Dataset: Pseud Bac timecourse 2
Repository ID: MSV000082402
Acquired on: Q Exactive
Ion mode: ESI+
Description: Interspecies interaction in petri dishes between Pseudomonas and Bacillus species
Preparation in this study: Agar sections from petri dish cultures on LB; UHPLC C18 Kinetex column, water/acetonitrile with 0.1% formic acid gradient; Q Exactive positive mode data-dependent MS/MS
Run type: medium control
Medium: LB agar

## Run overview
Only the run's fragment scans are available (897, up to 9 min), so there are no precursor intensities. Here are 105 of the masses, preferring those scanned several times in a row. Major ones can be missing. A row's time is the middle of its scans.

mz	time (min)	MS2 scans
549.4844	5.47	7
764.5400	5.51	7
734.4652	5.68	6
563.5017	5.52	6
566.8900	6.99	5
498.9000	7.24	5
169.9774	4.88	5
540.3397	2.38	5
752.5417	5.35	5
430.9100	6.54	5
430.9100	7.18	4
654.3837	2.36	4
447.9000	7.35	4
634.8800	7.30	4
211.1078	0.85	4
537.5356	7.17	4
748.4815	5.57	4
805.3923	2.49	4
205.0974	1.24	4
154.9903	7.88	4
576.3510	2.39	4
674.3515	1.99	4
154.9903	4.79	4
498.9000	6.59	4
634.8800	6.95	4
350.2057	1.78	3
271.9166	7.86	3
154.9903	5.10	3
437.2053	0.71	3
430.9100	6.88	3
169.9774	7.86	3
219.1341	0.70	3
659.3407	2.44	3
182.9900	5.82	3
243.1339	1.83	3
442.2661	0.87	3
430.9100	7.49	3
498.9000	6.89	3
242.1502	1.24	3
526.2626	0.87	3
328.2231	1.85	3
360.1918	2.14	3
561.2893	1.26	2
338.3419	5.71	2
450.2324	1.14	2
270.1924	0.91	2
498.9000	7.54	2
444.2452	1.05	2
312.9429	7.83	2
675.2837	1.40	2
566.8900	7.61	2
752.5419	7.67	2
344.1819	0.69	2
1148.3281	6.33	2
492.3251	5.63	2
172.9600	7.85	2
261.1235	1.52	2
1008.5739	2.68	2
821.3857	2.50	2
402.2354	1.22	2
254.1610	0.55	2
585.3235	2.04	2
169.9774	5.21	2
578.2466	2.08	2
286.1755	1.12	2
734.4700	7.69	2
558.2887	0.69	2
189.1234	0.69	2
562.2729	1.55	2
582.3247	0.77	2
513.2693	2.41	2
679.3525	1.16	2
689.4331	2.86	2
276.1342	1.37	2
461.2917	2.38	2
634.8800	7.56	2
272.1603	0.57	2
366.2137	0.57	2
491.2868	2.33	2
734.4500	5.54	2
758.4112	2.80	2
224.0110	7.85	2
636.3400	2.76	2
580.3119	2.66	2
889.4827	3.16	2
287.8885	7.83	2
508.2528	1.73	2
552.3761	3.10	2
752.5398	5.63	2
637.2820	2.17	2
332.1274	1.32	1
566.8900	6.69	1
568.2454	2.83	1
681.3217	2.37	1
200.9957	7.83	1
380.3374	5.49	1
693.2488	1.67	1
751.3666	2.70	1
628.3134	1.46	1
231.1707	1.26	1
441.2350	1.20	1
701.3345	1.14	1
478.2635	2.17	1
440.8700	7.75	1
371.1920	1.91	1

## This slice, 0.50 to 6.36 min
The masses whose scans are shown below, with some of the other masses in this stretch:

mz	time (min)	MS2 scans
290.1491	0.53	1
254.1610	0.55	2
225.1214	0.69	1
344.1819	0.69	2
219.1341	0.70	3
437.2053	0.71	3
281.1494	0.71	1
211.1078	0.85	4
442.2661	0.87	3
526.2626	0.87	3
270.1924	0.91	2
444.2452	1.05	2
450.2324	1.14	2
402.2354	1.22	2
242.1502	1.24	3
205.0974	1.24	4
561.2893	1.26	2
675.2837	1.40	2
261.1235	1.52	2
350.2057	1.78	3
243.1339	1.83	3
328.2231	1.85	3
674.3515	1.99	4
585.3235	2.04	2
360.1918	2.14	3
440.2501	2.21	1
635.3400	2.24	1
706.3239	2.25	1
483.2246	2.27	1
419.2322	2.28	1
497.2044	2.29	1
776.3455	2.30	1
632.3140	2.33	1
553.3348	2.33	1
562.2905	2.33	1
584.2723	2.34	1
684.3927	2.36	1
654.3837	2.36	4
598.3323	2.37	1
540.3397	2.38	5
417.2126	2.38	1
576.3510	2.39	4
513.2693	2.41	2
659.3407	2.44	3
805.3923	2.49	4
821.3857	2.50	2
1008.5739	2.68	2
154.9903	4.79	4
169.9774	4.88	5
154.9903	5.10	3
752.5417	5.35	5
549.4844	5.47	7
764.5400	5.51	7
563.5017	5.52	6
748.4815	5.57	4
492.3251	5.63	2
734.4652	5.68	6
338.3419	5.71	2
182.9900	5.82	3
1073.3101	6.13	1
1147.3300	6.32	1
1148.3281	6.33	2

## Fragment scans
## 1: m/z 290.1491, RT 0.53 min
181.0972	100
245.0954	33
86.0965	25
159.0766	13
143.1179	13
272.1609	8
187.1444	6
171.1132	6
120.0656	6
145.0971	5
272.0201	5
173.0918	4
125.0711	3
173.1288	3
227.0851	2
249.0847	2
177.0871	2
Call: By mass alone: 171.1132 C8H15N2O2+, 159.0766 C6H11N2O3+, 143.1179 C7H15N2O+, 120.0656 C4H10NO3+, 86.0965 C5H12N+. Commonly read as 86.0965 (leucine or isoleucine immonium), though other structures fit. No formula scored well. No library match.

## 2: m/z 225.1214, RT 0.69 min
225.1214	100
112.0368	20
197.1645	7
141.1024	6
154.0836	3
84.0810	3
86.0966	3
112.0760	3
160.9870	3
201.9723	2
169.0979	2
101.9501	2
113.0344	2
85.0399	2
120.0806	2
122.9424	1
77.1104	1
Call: Assigned ions: 154.0836 C6H13NNaO2+, 141.1024 C7H13N2O+, 112.0368 C3H7NNaO2+, 84.0810 C5H10N+. Ion formula probably C9H18N2NaO3+.

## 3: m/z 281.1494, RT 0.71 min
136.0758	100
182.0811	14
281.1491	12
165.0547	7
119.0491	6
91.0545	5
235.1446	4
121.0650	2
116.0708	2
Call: Fragment formulas: 182.0811 C9H12NO3+, 165.0547 C9H9O3+, 136.0758 C8H10NO+, 119.0491 C8H7O+, 91.0545 C7H7+. Ion C14H21N2O4+, likely [M+H]+ of C14H20N2O4; structure open.
Ranked candidates for C14H20N2O4 [M+H]+: Val-Tyr, CC(C)C(N)C(=O)NC(Cc1ccc(O)cc1)C(=O)O, p=13%; 2-(5-aminopentanoylamino)-3-(4-hydroxyphenyl)propanoic acid, NCCCCC(=O)NC(Cc1ccc(O)cc1)C(=O)O, p=9%; Tyrosyl-Valine, CC(C)C(NC(=O)C(N)Cc1ccc(O)cc1)C(=O)O, p=6%; something else, p=72%

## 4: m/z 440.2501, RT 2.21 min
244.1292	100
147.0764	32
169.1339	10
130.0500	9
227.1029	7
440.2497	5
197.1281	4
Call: Fragment formulas: 244.1292 C10H18N3O4+, 147.0764 C5H11N2O3+. Ion C20H34N5O6+, likely [M+H]+ of C20H33N5O6; structure open.
Ranked candidates for C20H33N5O6 [M+H]+: CC(C)C(NC(=O)C1CCCN1)C(=O)N1CCCC1C(=O)NC(CCC(N)=O)C(=O)O (in silico), p=24%; something else, p=76%

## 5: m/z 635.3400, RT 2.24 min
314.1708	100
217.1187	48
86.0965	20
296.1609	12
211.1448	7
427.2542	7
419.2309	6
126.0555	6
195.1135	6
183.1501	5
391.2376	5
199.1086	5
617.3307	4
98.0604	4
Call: Peaks explained: 314.1708 C14H24N3O5+, 296.1609 C14H22N3O4+, 217.1187 C9H17N2O4+, 86.0965 C5H12N+. Ion C30H47N6O9+, likely [M+H]+ of C30H46N6O9; structure open.
Ranked candidates for C30H46N6O9 [M+H]+: CC(C)CC(NC(=O)C1CCCN1C(=O)C1CCC(=O)N1)C(=O)N1CCCC1C(=O)N1CCCC1C(=O)NC(C(=O)O)C(C)O (in silico), p=13%; CCC(C)C(NC(=O)C1CCCN1C(=O)C1CCC(=O)N1)C(=O)N1CCCC1C(=O)N1CCCC1C(=O)NC(C(=O)O)C(C)O (in silico), p=3%; something else, p=84%

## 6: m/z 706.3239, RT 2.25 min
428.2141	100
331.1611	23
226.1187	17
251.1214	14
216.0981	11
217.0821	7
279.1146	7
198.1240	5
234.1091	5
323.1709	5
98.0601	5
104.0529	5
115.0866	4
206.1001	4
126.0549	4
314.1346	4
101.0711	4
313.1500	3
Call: Fragments: 428.2141 C18H30N5O7+, 331.1611 C13H23N4O6+, 251.1214 C13H19N2OS+, 226.1187 C10H16N3O3+, 217.0821 C8H13N2O5+, 216.0981 C8H14N3O4+. Ion C32H48N7O9S+, likely [M+H]+ of C32H47N7O9S; structure open.
Ranked candidates for C32H47N7O9S [M+H]+: CSCCC(N)C(=O)NC(Cc1ccccc1)C(=O)N1CCCC1C(=O)N1CCCC1C(=O)NC(CCC(N)=O)C(=O)NC(CO)C(=O)O (in silico), p=19%; something else, p=81%

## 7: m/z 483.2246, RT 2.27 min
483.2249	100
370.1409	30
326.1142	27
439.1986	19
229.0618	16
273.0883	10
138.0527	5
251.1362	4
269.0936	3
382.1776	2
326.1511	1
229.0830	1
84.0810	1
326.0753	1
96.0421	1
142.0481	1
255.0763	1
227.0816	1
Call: Fragment formulas: 439.1986 C18H32N4NaO5S+, 370.1409 C14H25N3NaO5S+, 326.1142 C12H21N3NaO4S+, 138.0527 C5H9NNaO2+. Ion C20H36N4NaO6S+, likely [M+Na]+ of C20H36N4O6S; structure open.
Ranked candidates for C20H36N4O6S [M+Na]+: CSCCC(NC(=O)C(N)C(C)O)C(=O)N1CCCC1C(=O)NC(CC(C)C)C(=O)O (in silico), p=6%; CCC(C)C(NC(=O)C1CCCN1C(=O)C(CCSC)NC(=O)C(N)C(C)O)C(=O)O (in silico), p=5%; something else, p=89%

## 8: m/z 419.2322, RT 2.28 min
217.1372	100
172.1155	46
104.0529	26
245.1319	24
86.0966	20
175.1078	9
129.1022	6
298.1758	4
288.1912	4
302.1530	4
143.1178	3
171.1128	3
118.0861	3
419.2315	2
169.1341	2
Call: Peaks explained: 245.1319 C11H21N2O2S+, 217.1372 C10H21N2OS+, 172.1155 C9H18NS+, 104.0529 C4H10NS+. Ion C18H35N4O5S+, likely [M+H]+ of C18H34N4O5S; structure open. Likely class: Polypeptides.
Ranked candidates for C18H34N4O5S [M+H]+: CSCCC(N)C(=O)NC(CC(C)C)C(=O)NCC(=O)NC(C(=O)O)C(C)C (in silico), p=7%; CCC(C)C(NC(=O)C(N)CCSC)C(=O)NCC(=O)NC(C(=O)O)C(C)C (in silico), p=5%; something else, p=88%

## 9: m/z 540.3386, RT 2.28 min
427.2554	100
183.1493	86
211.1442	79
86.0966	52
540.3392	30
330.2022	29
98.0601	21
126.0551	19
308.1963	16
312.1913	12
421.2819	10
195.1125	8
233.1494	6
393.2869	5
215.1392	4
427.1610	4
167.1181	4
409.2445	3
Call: Fragment formulas: 427.2554 C20H35N4O6+, 330.2022 C15H28N3O5+, 211.1442 C11H19N2O2+, 183.1493 C10H19N2O+, 98.0601 C5H8NO+, 86.0966 C5H12N+. Ion C26H46N5O7+, likely [M+H]+ of C26H45N5O7; structure open.
Ranked candidates for C26H45N5O7 [M+H]+: CCC(C)C(N)C(=O)N1CCCC1C(=O)N1CCCC1C(=O)NC(CC(C)C)C(=O)NC(C(=O)O)C(C)O, p=46%; CCC(C)C(N)C(=O)N1CCCC1C(=O)N1CCCC1C(=O)NC(C(=O)NC(C(=O)O)C(C)O)C(C)CC (in silico), p=4%; CC(C)CC(N)C(=O)N1CCCC1C(=O)N1CCCC1C(=O)NC(CC(C)C)C(=O)NC(C(=O)O)C(C)O (in silico), p=3%; something else, p=47%

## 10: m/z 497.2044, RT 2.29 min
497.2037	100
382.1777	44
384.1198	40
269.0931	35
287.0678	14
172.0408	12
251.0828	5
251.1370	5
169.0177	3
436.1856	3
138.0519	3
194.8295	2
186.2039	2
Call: Ion C20H34N4NaO7S+, likely [M+Na]+ of C20H34N4O7S; structure open.
Ranked candidates for C20H34N4O7S [M+Na]+: CCC(C)C(NC(=O)C1CCCN1C(=O)C(CCSC)NC(=O)C(N)CC(=O)O)C(=O)O (in silico), p=8%; CSCCC(NC(=O)C(N)CC(=O)O)C(=O)N1CCCC1C(=O)NC(CC(C)C)C(=O)O (in silico), p=6%; something else, p=86%

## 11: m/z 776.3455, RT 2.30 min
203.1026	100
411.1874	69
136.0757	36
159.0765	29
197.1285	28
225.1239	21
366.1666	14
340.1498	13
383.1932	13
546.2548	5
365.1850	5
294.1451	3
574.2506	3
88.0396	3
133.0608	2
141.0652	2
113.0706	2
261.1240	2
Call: Fragment formulas: 203.1026 C8H15N2O4+, 136.0757 C8H10NO+. Ion C35H50N7O13+, likely [M+H]+ of C35H49N7O13; structure open. Likely class: Polypeptides.
Ranked candidates for C35H49N7O13 [M+H]+: CC(C)CC(NC(=O)C1CCC(=O)N1)C(=O)NC(CC(=O)O)C(=O)NC(C)C(=O)NC(Cc1ccc(O)cc1)C(=O)N1CCCC1C(=O)NC(CO)C(=O)O (in silico), p=10%; something else, p=90%

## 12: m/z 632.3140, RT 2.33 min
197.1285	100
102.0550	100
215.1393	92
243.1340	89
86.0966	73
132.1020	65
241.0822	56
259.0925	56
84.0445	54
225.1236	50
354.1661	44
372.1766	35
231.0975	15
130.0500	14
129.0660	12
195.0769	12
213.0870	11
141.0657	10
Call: Assigned ions: 215.1393 C10H19N2O3+, 197.1285 C10H17N2O2+, 102.0550 C4H8NO2+. Ion C27H46N5O12+, likely [M+H]+ of C27H45N5O12; structure open. Likely class: Carboxylic acids and derivatives.

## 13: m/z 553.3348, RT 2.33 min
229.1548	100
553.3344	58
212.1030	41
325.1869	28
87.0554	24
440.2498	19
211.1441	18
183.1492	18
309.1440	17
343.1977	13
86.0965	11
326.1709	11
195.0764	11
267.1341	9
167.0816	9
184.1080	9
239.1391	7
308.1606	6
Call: Fragments: 229.1548 C11H21N2O3+, 212.1030 C9H14N3O3+. Ion C26H45N6O7+, likely [M+H]+ of C26H44N6O7; structure open.

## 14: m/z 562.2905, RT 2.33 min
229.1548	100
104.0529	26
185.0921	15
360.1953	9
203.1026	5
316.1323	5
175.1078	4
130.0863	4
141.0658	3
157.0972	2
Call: Assigned product ions: 229.1548 C11H21N2O3+, 185.0921 C8H13N2O3+, 104.0529 C4H10NS+. Ion C24H44N5O8S+, likely [M+H]+ of C24H43N5O8S; structure open.

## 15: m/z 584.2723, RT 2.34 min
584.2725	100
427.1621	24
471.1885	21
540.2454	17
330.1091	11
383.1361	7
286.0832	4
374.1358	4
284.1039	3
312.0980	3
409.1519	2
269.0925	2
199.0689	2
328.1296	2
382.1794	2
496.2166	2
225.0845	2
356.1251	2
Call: Comes out with scan 14, and together they fit one molecule, C24H43N5O8S, as [M+H]+ there and [M+Na]+ here. The ion is then C24H43N5NaO8S+.

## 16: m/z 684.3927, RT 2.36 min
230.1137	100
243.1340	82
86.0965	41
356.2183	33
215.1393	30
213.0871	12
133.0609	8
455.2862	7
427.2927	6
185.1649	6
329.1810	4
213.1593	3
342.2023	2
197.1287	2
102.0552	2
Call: Assigned product ions: 243.1340 C11H19N2O4+, 230.1137 C9H16N3O4+, 215.1393 C10H19N2O3+, 213.0871 C9H13N2O4+, 133.0609 C4H9N2O3+, 86.0965 C5H12N+. Ion C31H54N7O10+, likely [M+H]+ of C31H53N7O10; structure open.

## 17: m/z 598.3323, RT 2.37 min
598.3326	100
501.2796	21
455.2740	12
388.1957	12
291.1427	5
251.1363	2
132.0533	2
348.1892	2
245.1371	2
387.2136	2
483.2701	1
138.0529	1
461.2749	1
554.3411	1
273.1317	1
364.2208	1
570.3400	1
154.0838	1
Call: Assigned product ions: 501.2796 C23H38N6NaO5+, 455.2740 C22H36N6NaO3+, 291.1427 C12H20N4NaO3+, 251.1363 C11H20N2NaO3+. Ion C28H45N7NaO6+, likely [M+Na]+ of C28H45N7O6; structure open.

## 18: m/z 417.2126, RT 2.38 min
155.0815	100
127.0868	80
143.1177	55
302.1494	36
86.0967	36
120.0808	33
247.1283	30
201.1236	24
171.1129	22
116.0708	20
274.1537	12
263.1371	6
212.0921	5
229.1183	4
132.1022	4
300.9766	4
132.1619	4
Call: Assigned product ions: 155.0815 C7H11N2O2+, 127.0868 C6H11N2O+. Ion C21H29N4O5+, likely [M+H]+ of C21H28N4O5; structure open.
Ranked candidates for C21H28N4O5 [M+H]+: NCC(=O)N1CCCC1C(=O)NC(Cc1ccccc1)C(=O)N1CCCC1C(=O)O (in silico), p=13%; something else, p=87%

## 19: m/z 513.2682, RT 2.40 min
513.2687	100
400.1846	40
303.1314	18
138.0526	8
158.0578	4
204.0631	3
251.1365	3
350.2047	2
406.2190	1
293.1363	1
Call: Assigned ions: 400.1846 C19H27N3NaO5+, 350.2047 C16H29N3NaO4+, 251.1365 C11H20N2NaO3+, 204.0631 C9H11NNaO3+, 158.0578 C8H9NNaO+, 138.0526 C5H9NNaO2+. Ion C25H38N4NaO6+, likely [M+Na]+ of C25H38N4O6; structure open. Likely class: Carboxylic acids and derivatives.
Ranked candidates for C25H38N4O6 [M+Na]+: tyrosyl-l-valyl-l-prolyl-l-leucine, CC(C)CC(NC(=O)C1CCCN1C(=O)C(NC(=O)C(N)Cc1ccc(O)cc1)C(C)C)C(=O)O, p=20%; CCC(C)C(NC(=O)C1CCCN1C(=O)C(NC(=O)C(N)Cc1ccc(O)cc1)C(C)C)C(=O)O (in silico), p=3%; something else, p=77%

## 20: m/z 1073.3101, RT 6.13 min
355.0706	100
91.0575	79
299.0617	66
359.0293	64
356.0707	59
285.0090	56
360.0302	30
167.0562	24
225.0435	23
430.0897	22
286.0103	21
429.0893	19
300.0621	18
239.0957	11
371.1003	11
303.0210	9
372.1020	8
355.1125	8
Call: Reads as siloxane background ion.

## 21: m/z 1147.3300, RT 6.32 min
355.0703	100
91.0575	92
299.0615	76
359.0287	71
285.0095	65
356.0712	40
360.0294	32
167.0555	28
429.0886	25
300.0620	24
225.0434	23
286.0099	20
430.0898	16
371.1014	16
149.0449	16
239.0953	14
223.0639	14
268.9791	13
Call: Reads as siloxane background ion.

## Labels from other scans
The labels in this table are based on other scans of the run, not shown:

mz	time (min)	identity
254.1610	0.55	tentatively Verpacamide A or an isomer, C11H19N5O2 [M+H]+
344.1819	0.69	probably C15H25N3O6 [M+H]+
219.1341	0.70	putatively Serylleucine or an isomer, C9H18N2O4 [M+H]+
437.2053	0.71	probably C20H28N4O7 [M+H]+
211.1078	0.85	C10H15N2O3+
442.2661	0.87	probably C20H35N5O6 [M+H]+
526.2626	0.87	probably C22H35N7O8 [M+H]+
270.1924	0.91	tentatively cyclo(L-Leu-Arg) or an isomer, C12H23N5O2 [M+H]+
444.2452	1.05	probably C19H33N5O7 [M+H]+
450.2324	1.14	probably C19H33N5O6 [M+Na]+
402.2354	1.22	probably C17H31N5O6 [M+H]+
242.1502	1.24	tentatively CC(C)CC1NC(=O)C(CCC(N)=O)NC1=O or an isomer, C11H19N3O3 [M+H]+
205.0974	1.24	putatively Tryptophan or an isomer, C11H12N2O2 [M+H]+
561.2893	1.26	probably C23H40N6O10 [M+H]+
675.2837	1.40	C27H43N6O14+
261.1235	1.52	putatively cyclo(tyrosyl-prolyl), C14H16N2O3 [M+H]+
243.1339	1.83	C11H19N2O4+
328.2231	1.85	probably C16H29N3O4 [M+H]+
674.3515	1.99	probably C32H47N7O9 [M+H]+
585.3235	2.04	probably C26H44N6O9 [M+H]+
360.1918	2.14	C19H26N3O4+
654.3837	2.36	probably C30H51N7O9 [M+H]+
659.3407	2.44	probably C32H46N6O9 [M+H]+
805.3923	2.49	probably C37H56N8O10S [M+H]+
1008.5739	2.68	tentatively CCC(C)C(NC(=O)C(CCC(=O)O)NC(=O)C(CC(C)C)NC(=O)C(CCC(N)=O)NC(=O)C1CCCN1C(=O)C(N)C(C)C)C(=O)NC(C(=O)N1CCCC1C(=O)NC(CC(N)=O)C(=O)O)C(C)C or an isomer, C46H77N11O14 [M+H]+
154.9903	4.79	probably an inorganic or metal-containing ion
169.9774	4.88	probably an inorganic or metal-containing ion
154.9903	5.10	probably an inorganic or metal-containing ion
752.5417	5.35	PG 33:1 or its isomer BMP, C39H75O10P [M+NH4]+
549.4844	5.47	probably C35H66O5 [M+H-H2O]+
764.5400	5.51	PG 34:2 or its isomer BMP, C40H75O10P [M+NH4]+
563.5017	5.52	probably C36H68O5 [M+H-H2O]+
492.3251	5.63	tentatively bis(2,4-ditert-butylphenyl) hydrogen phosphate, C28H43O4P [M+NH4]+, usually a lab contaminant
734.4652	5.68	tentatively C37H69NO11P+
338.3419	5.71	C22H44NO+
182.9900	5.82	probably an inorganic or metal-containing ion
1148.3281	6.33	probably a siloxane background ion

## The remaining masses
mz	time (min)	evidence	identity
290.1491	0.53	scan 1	unknown
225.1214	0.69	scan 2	tentatively C9H18N2NaO3+
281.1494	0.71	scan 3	probably C14H20N2O4 [M+H]+
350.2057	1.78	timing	probably [M+Na]+ of the molecule that gives 328.2231 (C16H29N3O4)
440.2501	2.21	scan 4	probably C20H33N5O6 [M+H]+
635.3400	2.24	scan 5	probably C30H46N6O9 [M+H]+
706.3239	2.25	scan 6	probably C32H47N7O9S [M+H]+
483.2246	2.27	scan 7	probably C20H36N4O6S [M+Na]+
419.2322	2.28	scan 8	probably C18H34N4O5S [M+H]+
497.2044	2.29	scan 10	probably C20H34N4O7S [M+Na]+
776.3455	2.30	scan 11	probably C35H49N7O13 [M+H]+
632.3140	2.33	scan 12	probably C27H45N5O12 [M+H]+
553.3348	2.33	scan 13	probably C26H44N6O7 [M+H]+
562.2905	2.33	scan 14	probably C24H43N5O8S [M+H]+
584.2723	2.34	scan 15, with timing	probably [M+Na]+ of the molecule that gives 562.2905 (C24H43N5O8S)
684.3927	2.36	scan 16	probably C31H53N7O10 [M+H]+
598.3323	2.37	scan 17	probably C28H45N7O6 [M+Na]+
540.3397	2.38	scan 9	probably C26H45N5O7 [M+H]+
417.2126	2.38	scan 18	probably C21H28N4O5 [M+H]+
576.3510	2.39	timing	probably [M+H]+ of the molecule that gives 598.3323 (C28H45N7O6)
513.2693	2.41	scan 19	probably C25H38N4O6 [M+Na]+
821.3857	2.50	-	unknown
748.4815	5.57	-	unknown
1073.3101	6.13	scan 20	probably a siloxane background ion
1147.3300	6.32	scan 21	probably a siloxane background ion

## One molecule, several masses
- At 1.85 min, 2 masses probably come from one molecule, C16H29N3O4: 328.2231 [M+H]+ and 350.2057 [M+Na]+.
- At 2.33 min, 2 masses probably come from one molecule, C24H43N5O8S: 562.2905 [M+H]+ and 584.2723 [M+Na]+.
- At 2.37 min, 2 masses probably come from one molecule, C28H45N7O6: 598.3323 [M+Na]+ and 576.3510 [M+H]+.